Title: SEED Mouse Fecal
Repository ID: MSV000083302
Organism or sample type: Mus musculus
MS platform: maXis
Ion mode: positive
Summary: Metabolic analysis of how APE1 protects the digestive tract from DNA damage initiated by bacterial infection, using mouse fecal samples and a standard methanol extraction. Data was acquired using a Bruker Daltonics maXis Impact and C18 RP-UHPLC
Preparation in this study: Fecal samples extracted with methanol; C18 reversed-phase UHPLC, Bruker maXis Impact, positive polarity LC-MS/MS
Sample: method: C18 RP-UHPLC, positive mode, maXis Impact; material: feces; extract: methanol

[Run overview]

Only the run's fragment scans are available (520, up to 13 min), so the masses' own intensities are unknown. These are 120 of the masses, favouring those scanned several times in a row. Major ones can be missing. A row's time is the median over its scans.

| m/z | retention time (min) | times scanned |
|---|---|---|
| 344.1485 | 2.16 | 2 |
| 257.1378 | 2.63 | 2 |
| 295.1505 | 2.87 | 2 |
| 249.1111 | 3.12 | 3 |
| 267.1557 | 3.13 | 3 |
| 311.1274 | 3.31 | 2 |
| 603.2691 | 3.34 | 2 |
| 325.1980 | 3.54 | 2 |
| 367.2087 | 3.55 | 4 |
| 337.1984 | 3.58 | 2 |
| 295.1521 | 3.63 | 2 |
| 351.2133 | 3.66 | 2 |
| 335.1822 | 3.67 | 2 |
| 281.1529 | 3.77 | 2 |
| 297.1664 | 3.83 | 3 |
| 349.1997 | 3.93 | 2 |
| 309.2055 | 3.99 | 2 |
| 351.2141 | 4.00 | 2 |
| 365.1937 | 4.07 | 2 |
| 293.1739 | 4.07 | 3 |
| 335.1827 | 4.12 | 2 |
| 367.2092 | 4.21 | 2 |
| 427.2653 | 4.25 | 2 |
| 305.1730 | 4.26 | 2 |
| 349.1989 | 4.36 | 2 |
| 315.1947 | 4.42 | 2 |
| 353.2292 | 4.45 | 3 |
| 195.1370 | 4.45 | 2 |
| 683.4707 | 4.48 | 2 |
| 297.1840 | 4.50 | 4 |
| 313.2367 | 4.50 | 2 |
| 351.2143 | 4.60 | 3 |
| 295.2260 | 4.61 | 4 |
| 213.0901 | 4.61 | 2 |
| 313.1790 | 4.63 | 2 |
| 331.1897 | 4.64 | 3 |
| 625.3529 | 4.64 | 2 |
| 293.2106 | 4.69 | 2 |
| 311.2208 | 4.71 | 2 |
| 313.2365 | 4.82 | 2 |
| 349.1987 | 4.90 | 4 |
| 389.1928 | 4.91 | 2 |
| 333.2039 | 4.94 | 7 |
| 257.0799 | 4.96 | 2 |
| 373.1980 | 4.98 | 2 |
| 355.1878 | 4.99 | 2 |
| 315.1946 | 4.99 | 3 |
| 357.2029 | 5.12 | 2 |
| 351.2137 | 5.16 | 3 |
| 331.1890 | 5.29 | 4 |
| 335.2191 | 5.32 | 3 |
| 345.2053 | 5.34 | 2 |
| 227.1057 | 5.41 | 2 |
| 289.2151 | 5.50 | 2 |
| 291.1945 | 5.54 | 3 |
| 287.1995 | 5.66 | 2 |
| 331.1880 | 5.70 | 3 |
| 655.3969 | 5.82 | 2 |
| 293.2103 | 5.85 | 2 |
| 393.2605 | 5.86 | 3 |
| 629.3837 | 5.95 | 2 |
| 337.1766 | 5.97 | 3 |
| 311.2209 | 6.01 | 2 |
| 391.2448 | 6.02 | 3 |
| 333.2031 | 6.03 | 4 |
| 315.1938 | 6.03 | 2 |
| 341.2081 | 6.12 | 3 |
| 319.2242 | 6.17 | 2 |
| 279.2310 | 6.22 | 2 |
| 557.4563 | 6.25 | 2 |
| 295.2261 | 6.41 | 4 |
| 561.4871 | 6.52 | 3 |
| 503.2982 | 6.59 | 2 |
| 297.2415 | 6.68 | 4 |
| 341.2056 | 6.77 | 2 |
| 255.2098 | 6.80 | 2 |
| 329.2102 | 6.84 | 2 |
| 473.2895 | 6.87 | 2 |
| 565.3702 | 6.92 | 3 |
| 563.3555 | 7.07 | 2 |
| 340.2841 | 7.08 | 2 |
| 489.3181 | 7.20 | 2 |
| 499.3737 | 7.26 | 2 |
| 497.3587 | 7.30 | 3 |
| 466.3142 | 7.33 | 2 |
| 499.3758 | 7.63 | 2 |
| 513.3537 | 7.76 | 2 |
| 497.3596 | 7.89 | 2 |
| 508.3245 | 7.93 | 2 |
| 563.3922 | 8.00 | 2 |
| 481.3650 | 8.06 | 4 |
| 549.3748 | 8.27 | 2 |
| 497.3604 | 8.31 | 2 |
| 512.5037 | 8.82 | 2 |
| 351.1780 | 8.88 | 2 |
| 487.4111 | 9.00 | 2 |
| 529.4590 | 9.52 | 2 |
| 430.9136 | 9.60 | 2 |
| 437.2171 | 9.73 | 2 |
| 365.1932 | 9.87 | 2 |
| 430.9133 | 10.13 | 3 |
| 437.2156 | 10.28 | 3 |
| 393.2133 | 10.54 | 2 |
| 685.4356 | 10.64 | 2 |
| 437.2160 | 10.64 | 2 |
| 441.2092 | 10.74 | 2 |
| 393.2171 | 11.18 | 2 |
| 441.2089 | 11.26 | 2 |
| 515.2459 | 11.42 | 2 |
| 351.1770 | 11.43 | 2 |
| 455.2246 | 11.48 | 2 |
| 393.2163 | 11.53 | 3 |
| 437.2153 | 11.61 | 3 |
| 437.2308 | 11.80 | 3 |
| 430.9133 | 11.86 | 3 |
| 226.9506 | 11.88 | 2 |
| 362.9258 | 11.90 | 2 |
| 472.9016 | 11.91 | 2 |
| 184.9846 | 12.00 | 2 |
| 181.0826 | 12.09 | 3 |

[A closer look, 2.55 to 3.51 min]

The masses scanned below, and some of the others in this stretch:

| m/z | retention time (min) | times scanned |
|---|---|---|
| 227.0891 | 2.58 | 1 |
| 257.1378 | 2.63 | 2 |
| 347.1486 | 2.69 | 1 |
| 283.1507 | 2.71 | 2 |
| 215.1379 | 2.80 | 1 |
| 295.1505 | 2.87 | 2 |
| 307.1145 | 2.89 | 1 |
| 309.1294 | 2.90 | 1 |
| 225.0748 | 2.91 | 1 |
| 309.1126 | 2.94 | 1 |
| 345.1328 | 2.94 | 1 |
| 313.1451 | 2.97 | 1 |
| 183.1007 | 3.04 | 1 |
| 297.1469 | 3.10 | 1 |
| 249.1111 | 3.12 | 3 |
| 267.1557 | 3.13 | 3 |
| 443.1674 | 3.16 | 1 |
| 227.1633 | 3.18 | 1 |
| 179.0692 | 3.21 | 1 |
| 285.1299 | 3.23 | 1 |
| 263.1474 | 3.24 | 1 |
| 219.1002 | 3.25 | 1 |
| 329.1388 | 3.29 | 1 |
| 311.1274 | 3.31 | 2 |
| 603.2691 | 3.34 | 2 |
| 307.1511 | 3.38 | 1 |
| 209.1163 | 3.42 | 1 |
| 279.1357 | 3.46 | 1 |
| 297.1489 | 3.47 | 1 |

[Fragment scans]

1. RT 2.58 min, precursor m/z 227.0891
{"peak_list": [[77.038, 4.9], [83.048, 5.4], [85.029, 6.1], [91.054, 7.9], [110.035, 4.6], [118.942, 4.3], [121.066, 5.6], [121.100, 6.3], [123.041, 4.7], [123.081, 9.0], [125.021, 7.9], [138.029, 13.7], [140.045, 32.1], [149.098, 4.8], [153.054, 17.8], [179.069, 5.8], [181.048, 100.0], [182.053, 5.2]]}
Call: By mass alone: 153.054 C8H9O3+, 138.029 C5H4N3O2+, 91.054 C7H7+. Formula: undetermined. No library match.

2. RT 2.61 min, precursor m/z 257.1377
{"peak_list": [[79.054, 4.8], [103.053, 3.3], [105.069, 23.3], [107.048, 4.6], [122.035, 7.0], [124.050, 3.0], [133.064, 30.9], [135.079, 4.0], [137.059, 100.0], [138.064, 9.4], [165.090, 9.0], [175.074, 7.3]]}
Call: Ion C13H21O5+, likely [M+H]+ of C13H20O5; structure open.
Ranked candidates for C13H20O5 [M+H]+:
  2-[4-(3-Hydroxypropyl)-2-methoxyphenoxy]-1,3-propanediol, COc1cc(CCCO)ccc1OC(CO)CO (50%)
  not listed (50%)
Assigned peaks:
  79.054 C6H7+
  105.069 C8H9+
  107.048 C7H7O+
  133.064 C9H9O+
  135.079 C9H11O+
  137.059 C8H9O2+
  165.090 C10H13O2+ (C3H8O3 lost)
  175.074 C11H11O2+

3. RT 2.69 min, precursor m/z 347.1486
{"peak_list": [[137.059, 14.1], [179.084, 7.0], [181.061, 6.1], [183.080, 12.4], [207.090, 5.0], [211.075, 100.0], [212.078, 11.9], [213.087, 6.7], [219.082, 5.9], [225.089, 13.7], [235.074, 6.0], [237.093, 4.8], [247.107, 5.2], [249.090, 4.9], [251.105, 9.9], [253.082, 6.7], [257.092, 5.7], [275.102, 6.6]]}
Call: Ion C19H23O6+, likely [M+H]+ of C19H22O6; structure open.
Ranked candidates for C19H22O6 [M+H]+:
  Oc1ccc2cc1-c1cc(ccc1O)CC(O)C(O)CC(O)C(O)C2 (35%)
  Oc1ccc2cc1-c1cc(ccc1O)CC(O)C(O)C(O)CC(O)C2 (11%)
  not listed (54%)
Assigned peaks:
  137.059 C8H9O2+
  179.084 C14H11+
  183.080 C13H11O+
  211.075 C14H11O2+
  225.089 C15H13O2+
  235.074 C16H11O2+
  249.090 C17H13O2+
  251.105 C17H15O2+

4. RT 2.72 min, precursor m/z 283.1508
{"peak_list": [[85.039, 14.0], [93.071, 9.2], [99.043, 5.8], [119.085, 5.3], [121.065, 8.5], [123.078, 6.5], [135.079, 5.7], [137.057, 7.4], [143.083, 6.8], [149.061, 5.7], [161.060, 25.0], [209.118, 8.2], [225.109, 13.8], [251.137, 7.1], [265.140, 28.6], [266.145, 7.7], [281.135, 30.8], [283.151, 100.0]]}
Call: Tentative composition C13H24NaO5+. A better scan would help confirm this.

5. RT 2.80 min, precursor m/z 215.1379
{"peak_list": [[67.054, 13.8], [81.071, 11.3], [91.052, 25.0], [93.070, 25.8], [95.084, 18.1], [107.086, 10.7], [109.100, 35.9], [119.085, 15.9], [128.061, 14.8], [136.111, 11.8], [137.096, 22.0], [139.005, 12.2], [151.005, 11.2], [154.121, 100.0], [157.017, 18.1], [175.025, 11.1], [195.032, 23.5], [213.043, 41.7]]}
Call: Tentative composition C10H19N2O3+.
Ranked candidates for C10H18N2O3 [M+H]+:
  2-[1-[(carbamoylamino)methyl]cyclohexyl]acetic acid, NC(=O)NCC1(CC(=O)O)CCCCC1 (14%)
  Dethiobiotin, CC1NC(=O)NC1CCCCCC(=O)O (5%)
  not listed (81%)
Assigned peaks:
  67.054 C5H7+
  93.070 C7H9+
  95.084 C7H11+
  107.086 C8H11+
  109.100 C8H13+
  119.085 C9H11+
  128.061 C10H8+•
  136.111 C9H14N+ (CH5NO3 lost)
  154.121 C9H16NO+ (CH3NO2 lost)

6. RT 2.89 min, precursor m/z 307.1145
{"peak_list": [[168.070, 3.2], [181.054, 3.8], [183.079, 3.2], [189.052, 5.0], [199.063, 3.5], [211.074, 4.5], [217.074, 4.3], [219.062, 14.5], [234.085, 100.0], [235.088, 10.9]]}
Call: Tentative composition C14H20NaO6+.
Assigned peaks:
  189.052 C9H10NaO3+
  211.074 C14H11O2+
  219.062 C10H12NaO4+ (C4H8O2 lost)
  234.085 C11H15NaO4+•

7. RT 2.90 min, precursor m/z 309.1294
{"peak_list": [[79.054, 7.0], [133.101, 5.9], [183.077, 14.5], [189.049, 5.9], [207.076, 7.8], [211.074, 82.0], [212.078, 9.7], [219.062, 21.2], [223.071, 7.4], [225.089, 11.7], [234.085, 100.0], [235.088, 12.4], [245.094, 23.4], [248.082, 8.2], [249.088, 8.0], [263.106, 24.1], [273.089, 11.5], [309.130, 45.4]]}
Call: Ion C14H22NaO6+, likely [M+Na]+ of C14H22O6; structure open.

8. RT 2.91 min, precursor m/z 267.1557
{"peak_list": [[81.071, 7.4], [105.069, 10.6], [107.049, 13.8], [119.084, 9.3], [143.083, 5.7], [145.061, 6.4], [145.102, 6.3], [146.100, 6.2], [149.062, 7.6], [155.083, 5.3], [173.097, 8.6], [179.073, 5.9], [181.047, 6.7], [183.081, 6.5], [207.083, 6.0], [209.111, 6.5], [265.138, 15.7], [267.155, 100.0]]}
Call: Tentative composition C13H24NaO4+.

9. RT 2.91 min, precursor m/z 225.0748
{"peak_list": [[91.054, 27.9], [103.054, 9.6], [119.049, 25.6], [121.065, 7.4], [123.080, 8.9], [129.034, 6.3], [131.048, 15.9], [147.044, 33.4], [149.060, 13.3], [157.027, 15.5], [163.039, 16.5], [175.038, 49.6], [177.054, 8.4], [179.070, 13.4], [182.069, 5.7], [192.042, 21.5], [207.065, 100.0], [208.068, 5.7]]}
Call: [M+H]+ of C11H12O5, probably Sinapic acid, COc1cc(C=CC(=O)O)cc(OC)c1O.
Ranked candidates for C11H12O5 [M+H]+:
  Sinapic acid, COc1cc(C=CC(=O)O)cc(OC)c1O (73%)
  3-(4-hydroxy-2,5-dimethoxyphenyl)prop-2-enoic acid, COc1cc(C=CC(=O)O)c(OC)cc1O (7%)
  3-(3-hydroxy-4,5-dimethoxyphenyl)prop-2-enoic acid, COc1cc(C=CC(=O)O)cc(O)c1OC (5%)
  not listed (15%)
Assigned peaks:
  91.054 C7H7+ benzyl/tropylium
  103.054 C8H7+
  119.049 C8H7O+
  123.080 C8H11O+
  129.034 C9H5O+
  131.048 C9H7O+ (C2H6O4 lost)
  147.044 C9H7O2+ coumaroyl acylium
  149.060 C9H9O2+ (C2H4O3 lost)
  163.039 C9H7O3+ caffeoyl acylium
  175.038 C10H7O3+
  177.054 C10H9O3+ feruloyl acylium
  179.070 C10H11O3+ (CH2O2 lost)
  207.065 C11H11O4+ (H2O lost)

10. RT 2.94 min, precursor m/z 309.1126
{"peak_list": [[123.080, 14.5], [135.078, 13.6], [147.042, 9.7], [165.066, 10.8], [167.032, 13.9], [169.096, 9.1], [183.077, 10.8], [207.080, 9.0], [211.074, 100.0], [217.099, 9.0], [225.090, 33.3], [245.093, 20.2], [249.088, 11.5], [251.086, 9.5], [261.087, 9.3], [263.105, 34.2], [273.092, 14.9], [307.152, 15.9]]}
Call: Formula: undetermined. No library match.

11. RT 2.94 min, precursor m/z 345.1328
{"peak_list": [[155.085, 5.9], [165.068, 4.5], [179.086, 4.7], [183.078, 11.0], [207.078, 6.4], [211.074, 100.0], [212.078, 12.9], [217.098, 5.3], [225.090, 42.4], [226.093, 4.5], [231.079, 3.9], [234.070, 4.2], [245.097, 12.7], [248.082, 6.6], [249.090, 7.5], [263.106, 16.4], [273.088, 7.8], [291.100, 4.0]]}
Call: Ion C19H21O6+, likely [M+H]+ of C19H20O6; structure open.
Ranked candidates for C19H20O6 [M+H]+:
  carpinontriol B, O=C1CCc2ccc(O)c(c2)-c2cc(ccc2O)CC(O)C(O)C1O (13%)
  Carpinontriol A, O=C1CC(O)C(O)Cc2ccc(O)c(c2)-c2cc(ccc2O)CC1O (11%)
  O=C1CC(O)Cc2ccc(O)c(c2)-c2cc(ccc2O)CC(O)C1O (4%)
  not listed (72%)
Assigned peaks:
  155.085 C12H11+
  165.068 C13H9+
  207.078 C15H11O+
  211.074 C14H11O2+
  225.090 C15H13O2+
  249.090 C17H13O2+
  263.106 C18H15O2+
  273.088 C19H13O2+

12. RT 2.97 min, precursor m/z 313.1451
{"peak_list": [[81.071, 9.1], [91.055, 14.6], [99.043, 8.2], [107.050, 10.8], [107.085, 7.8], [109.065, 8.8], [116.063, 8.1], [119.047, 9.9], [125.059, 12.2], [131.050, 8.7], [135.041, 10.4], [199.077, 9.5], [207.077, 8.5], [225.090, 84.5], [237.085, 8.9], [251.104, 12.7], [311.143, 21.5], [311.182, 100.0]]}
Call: By mass alone: 125.059 C7H9O2+, 107.085 C8H11+. Formula: undetermined. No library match.

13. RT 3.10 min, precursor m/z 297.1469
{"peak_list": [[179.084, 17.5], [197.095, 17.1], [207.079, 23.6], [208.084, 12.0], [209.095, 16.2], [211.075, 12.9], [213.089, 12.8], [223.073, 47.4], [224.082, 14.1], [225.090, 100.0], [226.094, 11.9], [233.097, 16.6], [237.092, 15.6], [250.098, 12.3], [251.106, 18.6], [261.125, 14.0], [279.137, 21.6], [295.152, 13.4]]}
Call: Tentative composition C19H21O3+.
Assigned peaks:
  179.084 C14H11+
  197.095 C14H13O+
  207.079 C15H11O+ (C4H10O2 lost)
  209.095 C15H13O+ (C4H8O2 lost)
  211.075 C14H11O2+ (C5H10O lost)
  213.089 C14H13O2+ (C5H8O lost)
  223.073 C15H11O2+ (C4H10O lost)
  224.082 C15H12O2+•
  225.090 C15H13O2+ (C4H8O lost)
  250.098 C17H14O2+•
  251.106 C17H15O2+ (C2H6O lost)
  261.125 C19H17O+ (2 H2O lost)
  279.137 C19H19O2+ (H2O lost)

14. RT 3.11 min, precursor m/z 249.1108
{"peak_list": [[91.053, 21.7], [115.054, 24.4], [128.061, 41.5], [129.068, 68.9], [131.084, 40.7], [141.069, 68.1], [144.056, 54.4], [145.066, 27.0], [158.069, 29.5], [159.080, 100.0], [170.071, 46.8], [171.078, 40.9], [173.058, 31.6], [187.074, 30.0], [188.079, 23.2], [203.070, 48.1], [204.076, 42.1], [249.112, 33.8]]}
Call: The ion is C14H17O4+.
Assigned peaks:
  91.053 C7H7+
  115.054 C9H7+
  128.061 C10H8+•
  129.068 C10H9+
  131.084 C10H11+
  141.069 C11H9+
  144.056 C10H8O+•
  159.080 C11H11O+ (C3H6O3 lost)
  170.071 C12H10O+•
  173.058 C11H9O2+ (C3H8O2 lost)
  187.074 C12H11O2+ (C2H6O2 lost)
  203.070 C12H11O3+ (C2H6O lost)
  204.076 C12H12O3+•
  249.112 C14H17O4+ (precursor)

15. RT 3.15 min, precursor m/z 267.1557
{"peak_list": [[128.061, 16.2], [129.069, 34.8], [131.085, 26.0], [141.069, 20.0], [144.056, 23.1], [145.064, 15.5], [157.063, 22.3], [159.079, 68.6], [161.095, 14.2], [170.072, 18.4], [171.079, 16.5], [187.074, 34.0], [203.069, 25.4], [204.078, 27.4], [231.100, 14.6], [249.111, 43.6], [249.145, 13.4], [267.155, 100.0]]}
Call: Precursor loses H2O to 249.145. Formula: undetermined. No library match.

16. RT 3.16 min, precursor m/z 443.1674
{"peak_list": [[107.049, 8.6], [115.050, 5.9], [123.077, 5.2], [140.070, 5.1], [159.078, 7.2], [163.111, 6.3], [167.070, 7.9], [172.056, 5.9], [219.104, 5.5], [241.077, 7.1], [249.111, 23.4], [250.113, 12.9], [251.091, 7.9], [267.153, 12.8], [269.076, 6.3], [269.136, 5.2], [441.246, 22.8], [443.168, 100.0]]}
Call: By mass alone: 163.111 C11H15O+, 140.070 C7H10NO2+, 115.050 C4H7N2O2+. Formula: undetermined. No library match.

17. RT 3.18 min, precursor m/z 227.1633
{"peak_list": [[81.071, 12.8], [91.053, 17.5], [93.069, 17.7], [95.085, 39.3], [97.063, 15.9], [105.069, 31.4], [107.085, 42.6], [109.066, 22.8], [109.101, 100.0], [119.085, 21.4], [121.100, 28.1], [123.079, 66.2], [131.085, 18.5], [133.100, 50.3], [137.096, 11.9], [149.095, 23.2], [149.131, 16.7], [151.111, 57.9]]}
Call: Ion C13H23O3+, likely [M+H]+ of C13H22O3; structure open.
Assigned peaks:
  91.053 C7H7+
  93.069 C7H9+
  95.085 C7H11+
  97.063 C6H9O+
  105.069 C8H9+
  107.085 C8H11+
  109.101 C8H13+
  119.085 C9H11+
  123.079 C8H11O+
  131.085 C10H11+
  137.096 C9H13O+ (C4H10O2 lost)
  149.095 C10H13O+
  149.131 C11H17+ (C2H6O3 lost)
  151.111 C10H15O+ (C3H8O2 lost)

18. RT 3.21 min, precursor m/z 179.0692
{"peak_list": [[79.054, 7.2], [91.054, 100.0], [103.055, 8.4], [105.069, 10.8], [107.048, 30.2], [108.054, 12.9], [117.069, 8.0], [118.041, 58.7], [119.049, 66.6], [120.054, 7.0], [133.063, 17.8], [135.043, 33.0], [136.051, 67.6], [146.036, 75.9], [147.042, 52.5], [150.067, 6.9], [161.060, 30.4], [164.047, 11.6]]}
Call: Ion C10H11O3+, likely [M+H]+ of C10H10O3; structure open.
Ranked candidates for C10H10O3 [M+H]+:
  Coniferyl aldehyde, COc1cc(C=CC=O)ccc1O (15%)
  3-(3-hydroxy-4-methoxyphenyl)prop-2-enal, COc1ccc(C=CC=O)cc1O (14%)
  3-(2-hydroxy-3-methoxyphenyl)prop-2-enal, COc1cccc(C=CC=O)c1O (5%)
  3-(3-hydroxy-2-methoxyphenyl)prop-2-enal, COc1c(O)cccc1C=CC=O (4%)
  not listed (62%)
Assigned peaks:
  79.054 C6H7+
  91.054 C7H7+ (C3H4O3 lost)
  105.069 C8H9+ (C2H2O3 lost)
  107.048 C7H7O+ (C3H4O2 lost)
  117.069 C9H9+ (CH2O3 lost)
  118.041 C8H6O+•
  119.049 C8H7O+ (C2H4O2 lost)
  135.043 C8H7O2+ (C2H4O lost)
  136.051 C8H8O2+•
  146.036 C9H6O2+•
  147.042 C9H7O2+ (CH4O lost)
  164.047 C9H8O3+•

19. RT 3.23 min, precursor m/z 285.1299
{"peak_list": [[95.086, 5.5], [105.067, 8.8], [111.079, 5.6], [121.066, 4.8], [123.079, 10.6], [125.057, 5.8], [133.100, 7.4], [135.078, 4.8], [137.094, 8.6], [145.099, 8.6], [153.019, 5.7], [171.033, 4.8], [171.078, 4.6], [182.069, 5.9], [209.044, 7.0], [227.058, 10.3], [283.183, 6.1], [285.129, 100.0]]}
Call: The ion is C12H22NaO6+. This ion alone may not settle the call.

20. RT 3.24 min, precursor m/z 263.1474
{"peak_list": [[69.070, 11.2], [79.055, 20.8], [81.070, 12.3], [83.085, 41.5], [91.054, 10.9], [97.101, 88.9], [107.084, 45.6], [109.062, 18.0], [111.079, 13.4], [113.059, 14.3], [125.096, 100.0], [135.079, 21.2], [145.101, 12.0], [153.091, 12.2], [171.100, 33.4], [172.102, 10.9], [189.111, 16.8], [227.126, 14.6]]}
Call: Probably MG 9:1;O2, C12H22O6, as [M+H]+.
Assigned peaks:
  69.070 C5H9+
  81.070 C6H9+
  83.085 C6H11+
  91.054 C7H7+
  97.101 C7H13+
  107.084 C8H11+
  111.079 C7H11O+
  113.059 C6H9O2+
  125.096 C8H13O+
  135.079 C9H11O+
  153.091 C9H13O2+
  171.100 C9H15O3+ (C3H8O3 lost)
  189.111 C9H17O4+ (C3H6O2 lost)
  227.126 C12H19O4+ (2 H2O lost)

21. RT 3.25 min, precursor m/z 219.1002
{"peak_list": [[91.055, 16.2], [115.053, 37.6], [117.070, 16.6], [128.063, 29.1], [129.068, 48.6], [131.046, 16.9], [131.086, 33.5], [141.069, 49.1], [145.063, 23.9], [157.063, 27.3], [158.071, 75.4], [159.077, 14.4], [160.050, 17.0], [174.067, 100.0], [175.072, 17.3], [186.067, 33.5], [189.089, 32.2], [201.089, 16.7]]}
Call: The ion is C13H15O3+.
Assigned peaks:
  115.053 C9H7+
  117.070 C9H9+
  141.069 C11H9+ (C2H6O3 lost)
  145.063 C10H9O+ (C3H6O2 lost)
  157.063 C11H9O+ (C2H6O2 lost)
  158.071 C11H10O+•
  160.050 C10H8O2+•
  186.067 C12H10O2+•
  189.089 C12H13O2+ (CH2O lost)

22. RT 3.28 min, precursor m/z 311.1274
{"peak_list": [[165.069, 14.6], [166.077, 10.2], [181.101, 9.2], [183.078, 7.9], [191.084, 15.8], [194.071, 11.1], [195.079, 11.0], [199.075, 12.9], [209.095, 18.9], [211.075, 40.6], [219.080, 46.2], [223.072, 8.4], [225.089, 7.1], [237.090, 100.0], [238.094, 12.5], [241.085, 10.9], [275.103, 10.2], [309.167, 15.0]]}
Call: Ion C19H19O4+, likely [M+H]+ of C19H18O4; structure open.
Ranked candidates for C19H18O4 [M+H]+:
  O=C1CCc2ccc(O)c(c2)-c2cc(ccc2O)CCC2OC12 (13%)
  O=C1Cc2ccc(O)c(c2)-c2cc(ccc2O)CCCC2OC12 (11%)
  O=C1C=CCCc2ccc(O)c(c2)-c2cc(ccc2O)CC1O (5%)
  c1cc2c(cc1OCC1CO1)Cc1cc(OCC3CO3)ccc1-2 (4%)
  not listed (67%)
Assigned peaks:
  165.069 C13H9+
  166.077 C13H10+•
  181.101 C14H13+
  183.078 C13H11O+
  191.084 C15H11+
  194.071 C14H10O+•
  195.079 C14H11O+
  199.075 C13H11O2+
  209.095 C15H13O+
  211.075 C14H11O2+
  219.080 C16H11O+ (C3H8O3 lost)
  225.089 C15H13O2+ (C4H6O2 lost)
  237.090 C16H13O2+ (C3H6O2 lost)
  241.085 C15H13O3+ (C4H6O lost)

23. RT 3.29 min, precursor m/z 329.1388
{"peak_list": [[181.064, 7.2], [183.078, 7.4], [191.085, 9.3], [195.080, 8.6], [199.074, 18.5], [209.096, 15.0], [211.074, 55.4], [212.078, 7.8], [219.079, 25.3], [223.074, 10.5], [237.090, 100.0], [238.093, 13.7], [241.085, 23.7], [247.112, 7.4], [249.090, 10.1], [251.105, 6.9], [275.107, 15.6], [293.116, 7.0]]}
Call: Ion C19H21O5+, likely [M+H]+ of C19H20O5; structure open.
Ranked candidates for C19H20O5 [M+H]+:
  O=C1CCc2ccc(O)c(c2)-c2cc(ccc2O)CC(O)C(O)C1 (12%)
  Casuarinondiol, O=C1CCC(O)Cc2ccc(O)c(c2)-c2cc(ccc2O)CC1O (8%)
  O=C1CCc2ccc(O)c(c2)-c2cc(ccc2O)CC(O)CC1O (6%)
  not listed (74%)
Assigned peaks:
  181.064 C13H9O+
  183.078 C13H11O+
  191.085 C15H11+
  195.080 C14H11O+
  199.074 C13H11O2+
  211.074 C14H11O2+
  219.079 C16H11O+
  223.074 C15H11O2+
  237.090 C16H13O2+ (C3H8O3 lost)
  241.085 C15H13O3+ (C4H8O2 lost)
  249.090 C17H13O2+
  251.105 C17H15O2+ (C2H6O3 lost)
  293.116 C19H17O3+ (2 H2O lost)

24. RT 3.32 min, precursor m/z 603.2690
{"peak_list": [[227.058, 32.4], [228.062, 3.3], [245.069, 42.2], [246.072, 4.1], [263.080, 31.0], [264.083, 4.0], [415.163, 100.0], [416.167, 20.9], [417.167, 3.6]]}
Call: Formula candidates: C34H39N2O8+, score 0.08. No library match.

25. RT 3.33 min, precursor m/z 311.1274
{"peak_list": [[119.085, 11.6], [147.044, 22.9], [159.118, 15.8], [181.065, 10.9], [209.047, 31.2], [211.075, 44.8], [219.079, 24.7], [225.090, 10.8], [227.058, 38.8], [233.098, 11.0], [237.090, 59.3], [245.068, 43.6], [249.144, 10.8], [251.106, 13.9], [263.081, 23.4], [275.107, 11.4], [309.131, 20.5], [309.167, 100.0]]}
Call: Comes out with scan 23, and the two masses fit one molecule, C19H20O5, as [M+H]+ there and [M+H-H2O]+ here. That would make the ion C19H19O4+.

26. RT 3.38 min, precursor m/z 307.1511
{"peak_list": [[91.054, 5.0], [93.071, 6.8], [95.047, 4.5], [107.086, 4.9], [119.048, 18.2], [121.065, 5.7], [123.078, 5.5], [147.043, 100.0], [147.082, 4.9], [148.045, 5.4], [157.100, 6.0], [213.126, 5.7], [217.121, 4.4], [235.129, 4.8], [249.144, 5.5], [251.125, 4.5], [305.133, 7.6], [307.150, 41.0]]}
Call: Tentative composition C15H24NaO5+.
Assigned peaks:
  91.054 C7H7+
  95.047 C4H8NaO+
  107.086 C8H11+
  119.048 C8H7O+
  123.078 C6H12NaO+
  147.043 C9H7O2+
  157.100 C12H13+
  213.126 C15H17O+
  217.121 C14H17O2+
  235.129 C12H20NaO3+ (C3H4O2 lost)
  249.144 C13H22NaO3+ (C2H2O2 lost)
  307.150 C15H24NaO5+ (precursor)

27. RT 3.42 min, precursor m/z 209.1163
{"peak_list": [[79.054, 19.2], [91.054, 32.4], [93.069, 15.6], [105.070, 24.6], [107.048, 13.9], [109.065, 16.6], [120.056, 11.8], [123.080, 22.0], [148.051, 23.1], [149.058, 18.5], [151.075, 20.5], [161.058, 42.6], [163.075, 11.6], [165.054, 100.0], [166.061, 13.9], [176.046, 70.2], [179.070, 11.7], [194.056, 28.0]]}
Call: Ion C12H17O3+, likely [M+H]+ of C12H16O3; structure open.
Ranked candidates for C12H16O3 [M+H]+:
  Isoelemicin, CC=Cc1cc(OC)c(OC)c(OC)c1 (15%)
  not listed (85%)
Assigned peaks:
  79.054 C6H7+
  91.054 C7H7+
  93.069 C7H9+
  105.070 C8H9+
  107.048 C7H7O+
  109.065 C7H9O+
  120.056 C8H8O+•
  123.080 C8H11O+ (C4H6O2 lost)
  148.051 C9H8O2+•
  149.058 C9H9O2+ (C3H8O lost)
  151.075 C9H11O2+ (C3H6O lost)
  161.058 C10H9O2+
  163.075 C10H11O2+ (C2H6O lost)
  165.054 C9H9O3+ (C3H8 lost)
  166.061 C9H10O3+•
  179.070 C10H11O3+ (C2H6 lost)

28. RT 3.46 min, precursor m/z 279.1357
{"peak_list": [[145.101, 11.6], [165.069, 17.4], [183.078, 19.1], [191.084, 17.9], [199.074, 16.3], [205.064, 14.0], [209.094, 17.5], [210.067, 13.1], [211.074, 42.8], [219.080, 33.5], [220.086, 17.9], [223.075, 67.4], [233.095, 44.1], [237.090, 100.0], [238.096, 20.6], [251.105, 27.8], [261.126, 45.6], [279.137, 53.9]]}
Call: Ion C19H19O2+, likely [M+H]+ of C19H18O2; structure open.
Assigned peaks:
  165.069 C13H9+
  183.078 C13H11O+ (C6H8O lost)
  191.084 C15H11+ (C4H8O2 lost)
  199.074 C13H11O2+ (C6H8 lost)
  205.064 C15H9O+ (C4H10O lost)
  210.067 C14H10O2+•
  211.074 C14H11O2+ (C5H8 lost)
  219.080 C16H11O+ (C3H8O lost)
  220.086 C16H12O+•
  223.075 C15H11O2+ (C4H8 lost)
  233.095 C17H13O+ (C2H6O lost)
  237.090 C16H13O2+ (C3H6 lost)
  251.105 C17H15O2+ (C2H4 lost)
  261.126 C19H17O+ (H2O lost)
  279.137 C19H19O2+ (precursor)

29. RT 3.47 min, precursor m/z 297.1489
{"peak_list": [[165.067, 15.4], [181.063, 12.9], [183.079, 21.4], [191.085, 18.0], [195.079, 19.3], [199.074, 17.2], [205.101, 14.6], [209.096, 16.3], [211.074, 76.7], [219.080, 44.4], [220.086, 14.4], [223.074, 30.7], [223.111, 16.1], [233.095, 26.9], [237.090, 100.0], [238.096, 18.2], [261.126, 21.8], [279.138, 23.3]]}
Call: Ion C19H21O3+, likely [M+H]+ of C19H20O3; structure open.
Assigned peaks:
  181.063 C13H9O+
  183.079 C13H11O+
  191.085 C15H11+
  195.079 C14H11O+
  199.074 C13H11O2+ (C6H10O lost)
  209.096 C15H13O+ (C4H8O2 lost)
  211.074 C14H11O2+ (C5H10O lost)
  219.080 C16H11O+
  223.074 C15H11O2+ (C4H10O lost)
  223.111 C16H15O+ (C3H6O2 lost)
  233.095 C17H13O+
  237.090 C16H13O2+ (C3H8O lost)
  261.126 C19H17O+ (2 H2O lost)

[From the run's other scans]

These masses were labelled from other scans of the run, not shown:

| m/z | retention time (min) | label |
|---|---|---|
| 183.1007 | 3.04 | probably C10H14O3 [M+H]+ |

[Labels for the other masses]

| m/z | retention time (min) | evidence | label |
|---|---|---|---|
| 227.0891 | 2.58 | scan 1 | no label |
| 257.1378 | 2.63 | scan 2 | probably C13H20O5 [M+H]+ |
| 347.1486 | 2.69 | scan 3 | probably C19H22O6 [M+H]+ |
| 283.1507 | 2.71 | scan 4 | tentatively C13H24NaO5+ |
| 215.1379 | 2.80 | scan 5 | tentatively C10H19N2O3+ |
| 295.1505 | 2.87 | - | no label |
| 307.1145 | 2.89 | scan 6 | tentatively C14H20NaO6+ |
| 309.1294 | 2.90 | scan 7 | probably C14H22O6 [M+Na]+ |
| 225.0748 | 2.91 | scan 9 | likely Sinapic acid, C11H12O5 [M+H]+ |
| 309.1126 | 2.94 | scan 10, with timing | probably [M+H-2H2O]+ of the molecule that gives 345.1328 (C19H20O6) |
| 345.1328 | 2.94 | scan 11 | probably C19H20O6 [M+H]+ |
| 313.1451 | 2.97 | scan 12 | no label |
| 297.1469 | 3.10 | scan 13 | tentatively C19H21O3+ |
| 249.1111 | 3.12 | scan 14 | C14H17O4+ |
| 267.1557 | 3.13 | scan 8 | tentatively C13H24NaO4+ |
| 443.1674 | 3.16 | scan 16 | no label |
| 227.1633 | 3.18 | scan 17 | probably C13H22O3 [M+H]+ |
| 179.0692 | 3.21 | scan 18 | probably C10H10O3 [M+H]+ |
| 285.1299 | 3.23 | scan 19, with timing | probably [M+Na]+ of the molecule that gives 263.1474 (likely MG 9:1;O2) |
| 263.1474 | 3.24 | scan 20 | likely MG 9:1;O2, C12H22O6 [M+H]+ |
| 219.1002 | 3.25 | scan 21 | C13H15O3+ |
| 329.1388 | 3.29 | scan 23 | probably C19H20O5 [M+H]+ |
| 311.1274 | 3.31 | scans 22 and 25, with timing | probably [M+H-H2O]+ of the molecule that gives 329.1388 (C19H20O5) |
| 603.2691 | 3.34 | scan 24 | no label |
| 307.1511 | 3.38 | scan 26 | tentatively C15H24NaO5+ |
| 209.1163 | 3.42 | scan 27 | probably C12H16O3 [M+H]+ |
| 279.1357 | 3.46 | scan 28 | probably C19H18O2 [M+H]+ |
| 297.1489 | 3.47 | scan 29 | probably C19H20O3 [M+H]+ |

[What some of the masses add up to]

- At 2.94 min, 2 masses probably come from one molecule, C19H20O6: 345.1328 [M+H]+ and 309.1126 [M+H-2H2O]+.
- At 3.24 min, 2 masses probably come from one molecule, likely MG 9:1;O2 (C12H22O6): 263.1474 [M+H]+ and 285.1299 [M+Na]+.
- At 3.29 min, 2 masses probably come from one molecule, C19H20O5: 329.1388 [M+H]+ and 311.1274 [M+H-H2O]+.